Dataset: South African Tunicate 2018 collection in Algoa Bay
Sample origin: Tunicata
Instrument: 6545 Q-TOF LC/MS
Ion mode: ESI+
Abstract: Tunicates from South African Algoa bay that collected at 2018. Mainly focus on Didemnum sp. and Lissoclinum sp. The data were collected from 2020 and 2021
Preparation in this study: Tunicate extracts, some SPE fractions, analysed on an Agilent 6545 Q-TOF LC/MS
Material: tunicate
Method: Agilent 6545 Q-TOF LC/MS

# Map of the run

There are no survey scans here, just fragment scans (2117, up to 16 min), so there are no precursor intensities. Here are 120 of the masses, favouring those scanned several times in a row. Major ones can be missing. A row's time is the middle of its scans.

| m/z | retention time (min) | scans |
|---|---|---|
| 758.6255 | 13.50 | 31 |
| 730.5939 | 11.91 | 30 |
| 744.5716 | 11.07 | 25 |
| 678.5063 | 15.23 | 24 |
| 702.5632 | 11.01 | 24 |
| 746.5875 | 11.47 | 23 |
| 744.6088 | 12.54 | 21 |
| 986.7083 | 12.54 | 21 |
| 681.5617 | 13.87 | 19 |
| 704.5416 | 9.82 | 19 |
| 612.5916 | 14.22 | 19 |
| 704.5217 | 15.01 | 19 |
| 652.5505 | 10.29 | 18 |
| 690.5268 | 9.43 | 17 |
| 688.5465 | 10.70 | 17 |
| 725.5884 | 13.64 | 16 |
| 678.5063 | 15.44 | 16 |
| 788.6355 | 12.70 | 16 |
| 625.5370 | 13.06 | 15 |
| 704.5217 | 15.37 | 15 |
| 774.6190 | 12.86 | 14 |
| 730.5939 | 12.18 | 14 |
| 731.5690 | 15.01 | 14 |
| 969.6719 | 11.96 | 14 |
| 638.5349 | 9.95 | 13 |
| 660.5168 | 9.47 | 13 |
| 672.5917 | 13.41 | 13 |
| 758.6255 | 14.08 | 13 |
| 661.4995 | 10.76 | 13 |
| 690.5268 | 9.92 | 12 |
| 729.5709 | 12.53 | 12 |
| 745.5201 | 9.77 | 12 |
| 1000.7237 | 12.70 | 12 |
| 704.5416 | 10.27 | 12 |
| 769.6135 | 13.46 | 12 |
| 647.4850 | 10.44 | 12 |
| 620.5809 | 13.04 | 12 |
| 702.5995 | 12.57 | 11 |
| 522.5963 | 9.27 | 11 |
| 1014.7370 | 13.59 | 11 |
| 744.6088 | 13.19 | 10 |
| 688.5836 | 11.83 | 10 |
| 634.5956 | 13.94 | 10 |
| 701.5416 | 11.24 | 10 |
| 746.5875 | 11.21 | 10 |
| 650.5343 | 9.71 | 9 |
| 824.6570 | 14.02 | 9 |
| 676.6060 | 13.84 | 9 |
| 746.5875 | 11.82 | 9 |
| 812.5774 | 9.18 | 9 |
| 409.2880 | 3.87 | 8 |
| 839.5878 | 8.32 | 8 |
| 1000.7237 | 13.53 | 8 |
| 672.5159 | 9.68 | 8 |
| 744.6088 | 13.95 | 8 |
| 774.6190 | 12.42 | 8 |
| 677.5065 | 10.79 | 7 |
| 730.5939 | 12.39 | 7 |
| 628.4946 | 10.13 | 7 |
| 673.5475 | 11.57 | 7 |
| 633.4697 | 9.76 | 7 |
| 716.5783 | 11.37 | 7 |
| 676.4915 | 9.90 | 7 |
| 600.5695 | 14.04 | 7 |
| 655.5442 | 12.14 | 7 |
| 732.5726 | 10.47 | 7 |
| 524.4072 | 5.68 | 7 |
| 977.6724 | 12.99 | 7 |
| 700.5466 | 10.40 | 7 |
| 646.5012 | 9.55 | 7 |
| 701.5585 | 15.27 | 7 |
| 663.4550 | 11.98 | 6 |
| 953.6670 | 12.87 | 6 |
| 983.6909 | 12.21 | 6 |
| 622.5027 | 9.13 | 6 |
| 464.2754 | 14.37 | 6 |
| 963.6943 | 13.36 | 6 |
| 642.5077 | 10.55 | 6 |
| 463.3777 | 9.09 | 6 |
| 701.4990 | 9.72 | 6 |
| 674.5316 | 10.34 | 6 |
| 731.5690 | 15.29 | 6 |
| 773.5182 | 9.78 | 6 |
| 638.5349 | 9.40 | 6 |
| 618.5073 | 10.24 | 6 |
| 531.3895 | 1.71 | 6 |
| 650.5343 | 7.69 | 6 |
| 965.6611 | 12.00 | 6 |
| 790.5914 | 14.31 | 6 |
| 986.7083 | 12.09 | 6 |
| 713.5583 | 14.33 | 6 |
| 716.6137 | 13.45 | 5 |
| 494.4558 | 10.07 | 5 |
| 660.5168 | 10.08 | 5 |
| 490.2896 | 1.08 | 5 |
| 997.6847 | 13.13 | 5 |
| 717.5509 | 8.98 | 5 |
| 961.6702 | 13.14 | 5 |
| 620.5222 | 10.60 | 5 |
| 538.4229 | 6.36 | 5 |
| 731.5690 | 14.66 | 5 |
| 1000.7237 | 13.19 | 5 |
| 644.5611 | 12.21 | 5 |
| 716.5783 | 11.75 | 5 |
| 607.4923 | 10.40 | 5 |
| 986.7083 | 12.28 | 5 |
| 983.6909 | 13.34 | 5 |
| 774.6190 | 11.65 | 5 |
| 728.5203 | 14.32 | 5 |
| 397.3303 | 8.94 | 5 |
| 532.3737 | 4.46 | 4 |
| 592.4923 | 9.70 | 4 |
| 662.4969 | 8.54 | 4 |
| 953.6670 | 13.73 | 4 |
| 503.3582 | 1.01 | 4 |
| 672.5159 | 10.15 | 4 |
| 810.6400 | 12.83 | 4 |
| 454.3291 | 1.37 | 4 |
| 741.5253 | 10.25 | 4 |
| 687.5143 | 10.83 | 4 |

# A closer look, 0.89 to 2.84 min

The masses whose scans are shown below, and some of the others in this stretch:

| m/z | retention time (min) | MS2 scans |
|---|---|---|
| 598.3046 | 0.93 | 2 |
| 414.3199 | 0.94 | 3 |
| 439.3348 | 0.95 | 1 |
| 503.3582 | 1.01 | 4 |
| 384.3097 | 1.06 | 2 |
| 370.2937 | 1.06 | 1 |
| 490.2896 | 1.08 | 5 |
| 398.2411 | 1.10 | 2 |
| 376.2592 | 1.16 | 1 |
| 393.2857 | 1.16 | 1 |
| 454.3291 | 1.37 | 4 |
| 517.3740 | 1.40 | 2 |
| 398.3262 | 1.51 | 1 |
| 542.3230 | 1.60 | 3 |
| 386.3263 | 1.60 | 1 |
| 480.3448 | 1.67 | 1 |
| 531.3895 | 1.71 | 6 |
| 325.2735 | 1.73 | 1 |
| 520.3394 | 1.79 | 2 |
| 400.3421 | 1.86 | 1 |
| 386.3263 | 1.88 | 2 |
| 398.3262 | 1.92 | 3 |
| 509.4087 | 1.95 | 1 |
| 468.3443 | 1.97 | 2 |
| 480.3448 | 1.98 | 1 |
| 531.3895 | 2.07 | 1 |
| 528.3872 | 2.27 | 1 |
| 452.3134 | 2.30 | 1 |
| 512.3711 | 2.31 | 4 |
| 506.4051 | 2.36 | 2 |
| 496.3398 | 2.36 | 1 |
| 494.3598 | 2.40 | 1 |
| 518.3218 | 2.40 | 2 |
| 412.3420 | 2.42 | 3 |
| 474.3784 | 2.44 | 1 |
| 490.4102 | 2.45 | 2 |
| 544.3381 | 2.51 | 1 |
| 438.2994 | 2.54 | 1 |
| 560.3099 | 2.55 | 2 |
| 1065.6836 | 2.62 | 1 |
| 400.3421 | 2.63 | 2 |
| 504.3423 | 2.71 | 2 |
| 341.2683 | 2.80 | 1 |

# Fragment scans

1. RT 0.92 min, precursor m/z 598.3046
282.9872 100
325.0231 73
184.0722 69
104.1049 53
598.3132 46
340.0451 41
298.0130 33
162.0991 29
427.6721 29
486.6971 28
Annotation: Not annotated.

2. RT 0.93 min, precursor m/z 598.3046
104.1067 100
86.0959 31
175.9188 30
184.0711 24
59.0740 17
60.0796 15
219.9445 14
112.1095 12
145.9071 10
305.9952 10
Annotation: Small ions: 104.1067 C5H14NO+, 86.0959 C5H12N+, 60.0796 C3H10N+. Possible markers: 104.1067 (choline).

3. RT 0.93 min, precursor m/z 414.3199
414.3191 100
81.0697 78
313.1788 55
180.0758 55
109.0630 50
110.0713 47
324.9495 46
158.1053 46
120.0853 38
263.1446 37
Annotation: Best ion formula, uncertain: C23H44NO5+. A better scan would help confirm this. Much of the strong signal is not assigned to this ion.

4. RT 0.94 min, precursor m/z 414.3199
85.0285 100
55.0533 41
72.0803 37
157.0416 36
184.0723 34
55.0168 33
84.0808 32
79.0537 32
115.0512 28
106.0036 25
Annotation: Small ions: 85.0285 C4H5O2+, 84.0808 C5H10N+, 79.0537 C6H7+, 72.0803 C4H10N+, 55.0533 C4H7+, 55.0168 C3H3O+. Possible markers: 84.0808 (lysine or pipecolate immonium). Formula candidates: C23H44NO5+, score 0.18.

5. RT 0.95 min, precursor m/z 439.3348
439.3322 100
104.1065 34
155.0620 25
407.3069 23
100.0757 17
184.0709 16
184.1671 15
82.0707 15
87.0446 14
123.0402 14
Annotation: Precursor loses CH4O to 407.3069. Small ions: 104.1065 C5H14NO+, 100.0757 C5H10NO+. Possible markers: 104.1065 (choline).

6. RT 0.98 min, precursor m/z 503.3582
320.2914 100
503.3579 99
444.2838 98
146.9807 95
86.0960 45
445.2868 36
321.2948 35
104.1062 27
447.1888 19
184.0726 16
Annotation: Best ion formula, uncertain: C24H53N2NaO5P+. This ion alone may not settle the call.
Peak assignments: 503.3579: C24H53N2NaO5P+ precursor; 444.2838: C21H44NNaO5P+ loss of C3H9N; 320.2914: C19H39NNaO+; 146.9807: C2H5NaO4P+; 104.1062: C5H14NO+; 86.0960: C5H12N+

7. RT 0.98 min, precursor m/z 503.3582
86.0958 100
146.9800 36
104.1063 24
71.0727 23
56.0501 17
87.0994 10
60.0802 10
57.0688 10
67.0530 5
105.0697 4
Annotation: Best ion formula, uncertain: C24H53N2NaO5P+. This ion alone may not settle the call.
Peak assignments: 105.0697: C8H9+; 104.1063: C5H14NO+; 86.0958: C5H12N+; 67.0530: C5H7+; 60.0802: C3H10N+; 57.0688: C4H9+; 56.0501: C3H6N+

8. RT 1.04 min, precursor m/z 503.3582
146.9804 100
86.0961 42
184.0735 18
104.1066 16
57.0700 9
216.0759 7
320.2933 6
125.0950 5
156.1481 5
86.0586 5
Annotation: Small ions: 156.1481 C8H18N3+, 104.1066 C5H14NO+, 86.0961 C5H12N+, 57.0700 C4H9+. Possible markers: 104.1066 (choline).

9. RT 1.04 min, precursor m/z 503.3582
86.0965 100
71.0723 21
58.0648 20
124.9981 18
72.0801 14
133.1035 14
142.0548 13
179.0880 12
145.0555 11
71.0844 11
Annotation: Small ions: 86.0965 C5H12N+, 72.0801 C4H10N+, 71.0844 C5H11+, 58.0648 C3H8N+. Possible markers: 86.0965 (leucine or isoleucine immonium).

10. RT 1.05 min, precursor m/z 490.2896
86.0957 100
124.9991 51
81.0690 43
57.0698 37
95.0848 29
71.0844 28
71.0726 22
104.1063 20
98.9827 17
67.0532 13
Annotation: Probably LPC 14:0, C22H46NO7P, as [M+Na]+. A better scan would help confirm this.
Peak assignments: 104.1063: C5H14NO+; 95.0848: C7H11+; 86.0957: C5H12N+; 81.0690: C6H9+; 71.0844: C5H11+; 67.0532: C5H7+; 57.0698: C4H9+

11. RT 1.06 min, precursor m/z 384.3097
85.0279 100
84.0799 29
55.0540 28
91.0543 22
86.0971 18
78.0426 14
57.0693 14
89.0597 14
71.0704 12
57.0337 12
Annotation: Best ion formula, uncertain: C22H42NO4+.
Peak assignments: 91.0543: C7H7+; 85.0279: C4H5O2+; 84.0799: C5H10N+; 57.0693: C4H9+; 57.0337: C3H5O+; 55.0540: C4H7+

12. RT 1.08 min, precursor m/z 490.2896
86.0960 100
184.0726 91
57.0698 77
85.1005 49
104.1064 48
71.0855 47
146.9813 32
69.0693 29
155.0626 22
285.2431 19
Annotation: Best ion formula, uncertain: C22H46NNaO7P+. Likely class: Glycerophospholipids.
Peak assignments: 285.2431: C20H31N+•; 146.9813: C2H5NaO4P+; 104.1064: C5H14NO+; 86.0960: C5H12N+; 85.1005: C6H13+; 71.0855: C5H11+; 69.0693: C5H9+; 57.0698: C4H9+

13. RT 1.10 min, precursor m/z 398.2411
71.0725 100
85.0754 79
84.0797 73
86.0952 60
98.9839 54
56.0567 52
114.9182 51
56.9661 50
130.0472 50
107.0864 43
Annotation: Tentatively CC(C)(C)C(=O)Nc1cc(NC(=O)C(C)(C)C)cc(NC(=O)C(C)(C)C)c1 (C21H33N3O3, [M+Na]+). This ion alone may not settle the call.
Peak assignments: 130.0472: C3H9NNaO3+; 86.0952: C5H12N+; 85.0754: C4H9N2+; 84.0797: C5H10N+

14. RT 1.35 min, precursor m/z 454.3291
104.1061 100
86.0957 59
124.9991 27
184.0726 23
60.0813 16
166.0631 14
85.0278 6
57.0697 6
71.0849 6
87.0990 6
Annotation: Probably LPC O-14:0, C22H48NO6P, as [M+H]+.
Peak assignments: 124.9991: C2H6O4P+; 104.1061: C5H14NO+; 86.0957: C5H12N+; 85.0278: C4H5O2+; 71.0849: C5H11+; 60.0813: C3H10N+; 57.0697: C4H9+

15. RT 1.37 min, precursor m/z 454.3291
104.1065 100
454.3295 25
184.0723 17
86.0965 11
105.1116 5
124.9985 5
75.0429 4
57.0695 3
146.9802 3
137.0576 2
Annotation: Probably LPC O-14:0, C22H48NO6P, as [M+H]+.
Peak assignments: 454.3295: C22H49NO6P+ precursor; 124.9985: C2H6O4P+; 104.1065: C5H14NO+; 86.0965: C5H12N+

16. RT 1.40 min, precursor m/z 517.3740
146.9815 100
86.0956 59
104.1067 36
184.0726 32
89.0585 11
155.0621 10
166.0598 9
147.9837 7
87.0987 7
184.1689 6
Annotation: Small ions: 104.1067 C5H14NO+, 89.0585 C4H9O2+, 86.0956 C5H12N+. Possible markers: 104.1067 (choline).

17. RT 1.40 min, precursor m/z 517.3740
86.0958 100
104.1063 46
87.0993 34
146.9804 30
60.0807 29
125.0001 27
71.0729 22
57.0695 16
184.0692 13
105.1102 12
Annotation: Small ions: 104.1063 C5H14NO+, 86.0958 C5H12N+, 60.0807 C3H10N+, 57.0695 C4H9+. Possible markers: 104.1063 (choline), 86.0958 (leucine or isoleucine immonium).

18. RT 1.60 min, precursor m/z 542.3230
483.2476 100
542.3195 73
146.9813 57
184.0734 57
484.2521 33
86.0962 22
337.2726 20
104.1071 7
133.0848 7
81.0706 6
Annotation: Probably LPC 18:2, C26H50NO7P, as [M+Na]+.
Peak assignments: 542.3195: C26H50NNaO7P+ precursor; 483.2476: C23H41NaO7P+ loss of C3H9N; 337.2726: C21H37O3+; 146.9813: C2H5NaO4P+; 104.1071: C5H14NO+; 86.0962: C5H12N+

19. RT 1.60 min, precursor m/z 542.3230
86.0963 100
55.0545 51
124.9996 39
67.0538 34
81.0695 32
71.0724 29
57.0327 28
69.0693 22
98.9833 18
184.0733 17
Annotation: Probably LPC 18:2, C26H50NO7P, as [M+Na]+. A better scan would help confirm this.
Peak assignments: 86.0963: C5H12N+; 81.0695: C6H9+; 69.0693: C5H9+; 67.0538: C5H7+; 57.0327: C3H5O+; 55.0545: C4H7+

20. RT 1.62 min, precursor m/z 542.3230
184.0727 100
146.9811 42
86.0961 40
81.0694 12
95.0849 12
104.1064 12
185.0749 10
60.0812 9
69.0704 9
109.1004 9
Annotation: Best ion formula, uncertain: C26H50NNaO7P+. Likely class: Glycerophospholipids.
Peak assignments: 146.9811: C2H5NaO4P+; 109.1004: C8H13+; 104.1064: C5H14NO+; 95.0849: C7H11+; 86.0961: C5H12N+; 81.0694: C6H9+; 69.0704: C5H9+; 60.0812: C3H10N+

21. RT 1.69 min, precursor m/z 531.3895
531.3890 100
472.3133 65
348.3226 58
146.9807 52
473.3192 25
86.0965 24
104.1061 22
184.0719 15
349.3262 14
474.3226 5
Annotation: Likely formula C26H57N2O5P ([M+Na]+, ion C26H57N2NaO5P+).
Peak assignments: 531.3890: C26H57N2NaO5P+ precursor; 472.3133: C23H48NNaO5P+ loss of C3H9N; 146.9807: C2H5NaO4P+; 104.1061: C5H14NO+; 86.0965: C5H12N+

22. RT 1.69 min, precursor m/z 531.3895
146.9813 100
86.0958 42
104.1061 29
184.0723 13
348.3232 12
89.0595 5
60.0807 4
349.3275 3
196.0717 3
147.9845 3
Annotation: Likely formula C26H57N2O5P ([M+Na]+, ion C26H57N2NaO5P+).
Peak assignments: 146.9813: C2H5NaO4P+; 104.1061: C5H14NO+; 86.0958: C5H12N+

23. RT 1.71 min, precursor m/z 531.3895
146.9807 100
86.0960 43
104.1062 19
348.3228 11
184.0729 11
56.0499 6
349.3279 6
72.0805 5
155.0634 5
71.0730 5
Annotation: Small ions: 104.1062 C5H14NO+, 86.0960 C5H12N+, 72.0805 C4H10N+, 56.0499 C3H6N+. Possible markers: 104.1062 (choline).

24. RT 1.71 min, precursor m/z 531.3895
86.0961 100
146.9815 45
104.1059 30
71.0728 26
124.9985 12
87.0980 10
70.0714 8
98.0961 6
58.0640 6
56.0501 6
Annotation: Likely formula C26H57N2O5P ([M+Na]+, ion C26H57N2NaO5P+). A better scan would help confirm this.
Peak assignments: 146.9815: C2H5NaO4P+; 104.1059: C5H14NO+; 98.0961: C6H12N+; 86.0961: C5H12N+; 58.0640: C3H8N+; 56.0501: C3H6N+

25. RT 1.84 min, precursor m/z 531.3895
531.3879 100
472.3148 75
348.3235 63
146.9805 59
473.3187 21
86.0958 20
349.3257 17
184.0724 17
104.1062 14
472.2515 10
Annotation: Likely formula C26H57N2O5P ([M+Na]+, ion C26H57N2NaO5P+).
Peak assignments: 531.3879: C26H57N2NaO5P+ precursor; 472.3148: C23H48NNaO5P+ loss of C3H9N; 146.9805: C2H5NaO4P+; 104.1062: C5H14NO+; 86.0958: C5H12N+

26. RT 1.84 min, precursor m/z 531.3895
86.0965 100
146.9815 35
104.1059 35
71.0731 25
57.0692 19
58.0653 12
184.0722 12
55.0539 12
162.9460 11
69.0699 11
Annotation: Likely formula C26H57N2O5P ([M+Na]+, ion C26H57N2NaO5P+). A better scan would help confirm this.
Peak assignments: 146.9815: C2H5NaO4P+; 104.1059: C5H14NO+; 86.0965: C5H12N+; 69.0699: C5H9+; 58.0653: C3H8N+; 57.0692: C4H9+; 55.0539: C4H7+

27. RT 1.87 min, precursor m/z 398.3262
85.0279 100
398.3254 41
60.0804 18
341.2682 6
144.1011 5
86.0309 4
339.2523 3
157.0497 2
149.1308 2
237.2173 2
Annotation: [M+H]+ of CAR 16:1, C23H43NO4 (rule-based lipid annotation).
Peak assignments: 398.3254: C23H44NO4+ precursor; 341.2682: C20H37O4+ loss of C3H7N; 144.1011: C7H14NO2+; 85.0279: C4H5O2+; 60.0804: C3H10N+

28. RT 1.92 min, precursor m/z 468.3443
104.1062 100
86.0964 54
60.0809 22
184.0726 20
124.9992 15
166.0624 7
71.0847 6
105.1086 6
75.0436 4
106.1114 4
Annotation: Probably LPC O-15:0, C23H50NO6P, as [M+H]+.
Peak assignments: 166.0624: C5H13NO3P+; 124.9992: C2H6O4P+; 104.1062: C5H14NO+; 86.0964: C5H12N+; 75.0436: C3H7O2+; 71.0847: C5H11+; 60.0809: C3H10N+

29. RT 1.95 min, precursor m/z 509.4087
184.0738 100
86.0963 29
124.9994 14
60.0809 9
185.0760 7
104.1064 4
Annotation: Best ion formula, uncertain: C26H58N2O5P+. This ion alone may not settle the call.

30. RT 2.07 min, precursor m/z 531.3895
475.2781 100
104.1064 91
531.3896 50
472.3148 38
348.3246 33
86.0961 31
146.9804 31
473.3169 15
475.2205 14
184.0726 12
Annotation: Likely formula C26H57N2O5P ([M+Na]+, ion C26H57N2NaO5P+). A better scan would help confirm this.
Peak assignments: 531.3896: C26H57N2NaO5P+ precursor; 472.3148: C23H48NNaO5P+ loss of C3H9N; 348.3246: C23H42NO+; 104.1064: C5H14NO+; 86.0961: C5H12N+

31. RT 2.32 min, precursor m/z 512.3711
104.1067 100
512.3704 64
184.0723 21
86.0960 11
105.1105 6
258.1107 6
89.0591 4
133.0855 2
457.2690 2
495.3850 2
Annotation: Ion formula C25H55NO7P+; adduct and structure open. Likely class: Glycerophospholipids.
Peak assignments: 512.3704: C25H55NO7P+ precursor; 104.1067: C5H14NO+; 86.0960: C5H12N+

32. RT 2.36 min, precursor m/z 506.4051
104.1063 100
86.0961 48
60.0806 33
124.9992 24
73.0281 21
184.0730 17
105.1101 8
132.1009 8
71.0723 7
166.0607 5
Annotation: Small ions: 104.1063 C5H14NO+, 86.0961 C5H12N+, 73.0281 C3H5O2+, 60.0806 C3H10N+. Possible markers: 104.1063 (choline). Formula candidates: C27H56NO7+, score 0.67.

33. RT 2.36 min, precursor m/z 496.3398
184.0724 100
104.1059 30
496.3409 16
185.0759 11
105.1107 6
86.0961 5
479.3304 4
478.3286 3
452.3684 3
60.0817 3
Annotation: [M+H]+ of LPC 16:0, C24H50NO7P (rule-based lipid annotation). The spectrum gives chain length, not branching or attachment site.
Peak assignments: 496.3409: C24H51NO7P+ precursor; 104.1059: C5H14NO+; 86.0961: C5H12N+

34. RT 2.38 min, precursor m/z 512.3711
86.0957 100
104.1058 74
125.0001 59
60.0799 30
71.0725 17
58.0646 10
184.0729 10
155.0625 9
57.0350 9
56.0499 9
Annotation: Likely formula C25H54NO7P ([M+H]+, ion C25H55NO7P+). Likely class: Glycerophospholipids.
Peak assignments: 125.0001: C2H6O4P+; 104.1058: C5H14NO+; 86.0957: C5H12N+; 60.0799: C3H10N+; 58.0646: C3H8N+; 56.0499: C3H6N+
Structure candidates for C25H54NO7P [M+H]+, most likely first: 1-O-(2-methoxyhexadecyl)-glycerol-3-phosphocholine, CCCCCCCCCCCCCCC(COCC(O)COP(=O)([O-])OCC[N+](C)(C)C)OC (22%); CCCCCCCCCCCCCCCC(C)(O)OCC(O)COP(=O)([O-])OCC[N+](C)(C)C (4%); other (74%)

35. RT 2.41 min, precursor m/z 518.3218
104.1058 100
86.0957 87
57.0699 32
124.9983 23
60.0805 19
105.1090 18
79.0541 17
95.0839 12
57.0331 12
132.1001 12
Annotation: Elutes with scan 33, and together they fit one molecule, C24H50NO7P, as [M+H]+ there and [M+Na]+ here. A weak lead: LPC 16:0, C24H50NO7P, [M+Na]+.
Peak assignments: 104.1058: C5H14NO+; 86.0957: C5H12N+; 79.0541: C6H7+; 60.0805: C3H10N+; 57.0699: C4H9+; 57.0331: C3H5O+

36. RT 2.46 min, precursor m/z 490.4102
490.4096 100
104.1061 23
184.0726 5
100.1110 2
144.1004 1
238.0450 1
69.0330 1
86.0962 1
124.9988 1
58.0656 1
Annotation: Small ions: 104.1061 C5H14NO+, 100.1110 C6H14N+. Possible markers: 104.1061 (choline). Formula candidates: C27H56NO6+, score 0.85.

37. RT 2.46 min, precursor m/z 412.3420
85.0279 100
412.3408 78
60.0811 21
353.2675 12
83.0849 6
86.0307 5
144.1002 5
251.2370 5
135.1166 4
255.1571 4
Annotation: Level 3: CAR 17:1 | C24H45NO4 | [M+H]+. Double-bond position and branching are not determined.
Peak assignments: 412.3408: C24H46NO4+ precursor; 353.2675: C21H37O4+ loss of C3H9N; 255.1571: C14H23O4+; 251.2370: C17H31O+; 144.1002: C7H14NO2+; 135.1166: C10H15+; 85.0279: C4H5O2+; 83.0849: C6H11+; 60.0811: C3H10N+

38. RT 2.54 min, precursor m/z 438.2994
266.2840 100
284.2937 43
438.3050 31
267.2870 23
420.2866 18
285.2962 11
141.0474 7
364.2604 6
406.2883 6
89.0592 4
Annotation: C21H44NO6P, [M+H]+: LPE O-16:1 or an isomer (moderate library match). The chain is known only by its carbons and double bonds. (ether lysophosphatidylethanolamine).
Peak assignments: 420.2866: C21H43NO5P+ loss of H2O; 364.2604: C18H39NO4P+ loss of C3H6O2; 284.2937: C18H38NO+; 266.2840: C18H36N+

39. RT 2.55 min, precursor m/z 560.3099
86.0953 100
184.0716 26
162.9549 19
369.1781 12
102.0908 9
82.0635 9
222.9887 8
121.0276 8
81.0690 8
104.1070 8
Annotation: Small ions: 104.1070 C5H14NO+, 86.0953 C5H12N+, 81.0690 C6H9+.

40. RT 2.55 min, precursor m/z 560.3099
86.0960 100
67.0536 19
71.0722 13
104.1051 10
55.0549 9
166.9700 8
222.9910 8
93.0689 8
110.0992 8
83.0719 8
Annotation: Small ions: 93.0689 C7H9+, 86.0960 C5H12N+, 67.0536 C5H7+. Possible markers: 86.0960 (leucine or isoleucine immonium).

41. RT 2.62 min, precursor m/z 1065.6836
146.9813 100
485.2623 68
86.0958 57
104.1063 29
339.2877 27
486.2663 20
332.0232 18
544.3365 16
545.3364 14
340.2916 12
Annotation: Ion formula C52H104N2NaO14P2+; adduct and structure open. Likely class: Glycerophospholipids.
Peak assignments: 146.9813: C2H5NaO4P+; 104.1063: C5H14NO+; 86.0958: C5H12N+

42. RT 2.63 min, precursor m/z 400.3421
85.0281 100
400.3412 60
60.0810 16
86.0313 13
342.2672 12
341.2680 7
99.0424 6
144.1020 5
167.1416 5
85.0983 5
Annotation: CAR 16:0, C23H45NO4, [M+H]+; acylcarnitine by its class-specific fragments. Branching and the place of the chain on the backbone are not determined.
Peak assignments: 400.3412: C23H46NO4+ precursor; 341.2680: C20H37O4+ loss of C3H9N; 167.1416: C11H19O+; 144.1020: C7H14NO2+; 85.0281: C4H5O2+; 60.0810: C3H10N+

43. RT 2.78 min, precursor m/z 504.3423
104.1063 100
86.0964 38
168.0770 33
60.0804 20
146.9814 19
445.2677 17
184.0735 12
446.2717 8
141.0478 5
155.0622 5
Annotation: Probably LPC O-16:0, C24H52NO6P, as [M+Na]+.
Peak assignments: 445.2677: C21H43NaO6P+ loss of C3H9N; 146.9814: C2H5NaO4P+; 104.1063: C5H14NO+; 86.0964: C5H12N+; 60.0804: C3H10N+

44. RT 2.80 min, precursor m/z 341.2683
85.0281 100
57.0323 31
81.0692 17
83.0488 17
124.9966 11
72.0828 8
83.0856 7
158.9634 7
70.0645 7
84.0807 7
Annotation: Ion formula C20H37O4+; adduct and structure open.
Peak assignments: 85.0281: C4H5O2+; 83.0856: C6H11+; 83.0488: C5H7O+; 81.0692: C6H9+; 57.0323: C3H5O+

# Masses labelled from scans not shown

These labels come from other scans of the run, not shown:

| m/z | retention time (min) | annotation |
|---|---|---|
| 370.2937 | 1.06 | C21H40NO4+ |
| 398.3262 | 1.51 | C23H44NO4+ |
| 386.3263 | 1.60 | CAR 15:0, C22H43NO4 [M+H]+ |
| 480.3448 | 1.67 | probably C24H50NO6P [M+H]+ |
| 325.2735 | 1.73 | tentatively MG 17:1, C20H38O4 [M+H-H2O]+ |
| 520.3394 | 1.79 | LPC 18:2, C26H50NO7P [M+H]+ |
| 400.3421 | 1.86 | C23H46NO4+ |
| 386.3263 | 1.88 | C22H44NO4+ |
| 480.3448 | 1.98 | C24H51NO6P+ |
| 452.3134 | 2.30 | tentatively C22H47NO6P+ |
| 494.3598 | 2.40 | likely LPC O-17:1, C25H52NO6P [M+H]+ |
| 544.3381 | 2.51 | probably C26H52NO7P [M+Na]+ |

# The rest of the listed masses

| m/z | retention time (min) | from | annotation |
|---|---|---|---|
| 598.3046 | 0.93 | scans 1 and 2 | not assigned |
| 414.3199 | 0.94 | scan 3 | tentatively C23H44NO5+ (the spectrum may be mixed) |
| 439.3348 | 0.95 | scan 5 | not assigned |
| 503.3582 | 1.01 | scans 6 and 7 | tentatively C24H53N2NaO5P+ |
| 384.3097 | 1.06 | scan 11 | tentatively C22H42NO4+ |
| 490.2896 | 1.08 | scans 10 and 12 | likely LPC 14:0, C22H46NO7P [M+Na]+ |
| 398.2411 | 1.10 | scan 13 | tentatively CC(C)(C)C(=O)Nc1cc(NC(=O)C(C)(C)C)cc(NC(=O)C(C)(C)C)c1, C21H33N3O3 [M+Na]+, usually a lab contaminant |
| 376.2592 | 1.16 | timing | probably [M+H]+ of the molecule that gives 398.2411 (C21H33N3O3), usually a lab contaminant |
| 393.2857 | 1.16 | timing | probably [M+NH4]+ of the molecule that gives 398.2411 (C21H33N3O3), usually a lab contaminant |
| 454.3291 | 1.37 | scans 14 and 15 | likely LPC O-14:0, C22H48NO6P [M+H]+ |
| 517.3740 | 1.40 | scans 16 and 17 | not assigned |
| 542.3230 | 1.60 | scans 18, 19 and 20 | likely LPC 18:2, C26H50NO7P [M+Na]+ |
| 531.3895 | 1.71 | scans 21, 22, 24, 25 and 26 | probably C26H57N2O5P [M+Na]+ |
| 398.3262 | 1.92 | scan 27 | CAR 16:1, C23H43NO4 [M+H]+ |
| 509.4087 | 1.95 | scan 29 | tentatively C26H58N2O5P+ |
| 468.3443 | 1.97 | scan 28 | likely LPC O-15:0, C23H50NO6P [M+H]+ |
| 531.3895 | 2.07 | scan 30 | probably C26H57N2O5P [M+Na]+ |
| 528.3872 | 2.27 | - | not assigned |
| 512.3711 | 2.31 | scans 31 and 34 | probably C25H54NO7P [M+H]+ |
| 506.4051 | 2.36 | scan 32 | not assigned |
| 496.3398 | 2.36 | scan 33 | LPC 16:0, C24H50NO7P [M+H]+ |
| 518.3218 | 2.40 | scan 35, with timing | probably [M+Na]+ of the molecule that gives 496.3398 (LPC 16:0) |
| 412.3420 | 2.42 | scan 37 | CAR 17:1, C24H45NO4 [M+H]+ |
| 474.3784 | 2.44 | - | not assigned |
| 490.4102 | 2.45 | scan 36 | not assigned |
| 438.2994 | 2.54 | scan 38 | tentatively LPE O-16:1 or an isomer, C21H44NO6P [M+H]+ |
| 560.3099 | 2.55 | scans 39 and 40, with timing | probably [M+K]+ of the molecule that gives 544.3381 (C26H52NO7P) |
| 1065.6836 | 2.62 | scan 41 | C52H104N2NaO14P2+ |
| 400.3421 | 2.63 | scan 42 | CAR 16:0, C23H45NO4 [M+H]+ |
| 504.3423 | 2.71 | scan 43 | likely LPC O-16:0, C24H52NO6P [M+Na]+ |
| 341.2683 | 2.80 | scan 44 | C20H37O4+ |

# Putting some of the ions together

- At 1.10 min, 3 masses probably come from one molecule, tentatively CC(C)(C)C(=O)Nc1cc(NC(=O)C(C)(C)C)cc(NC(=O)C(C)(C)C)c1 (C21H33N3O3), usually a lab contaminant: 398.2411 [M+Na]+, 376.2592 [M+H]+ and 393.2857 [M+NH4]+.
- At 2.36 min, 2 masses probably come from one molecule, LPC 16:0 (C24H50NO7P): 496.3398 [M+H]+ and 518.3218 [M+Na]+.
- At 2.51 min, 2 masses probably come from one molecule, C26H52NO7P: 544.3381 [M+Na]+ and 560.3099 [M+K]+.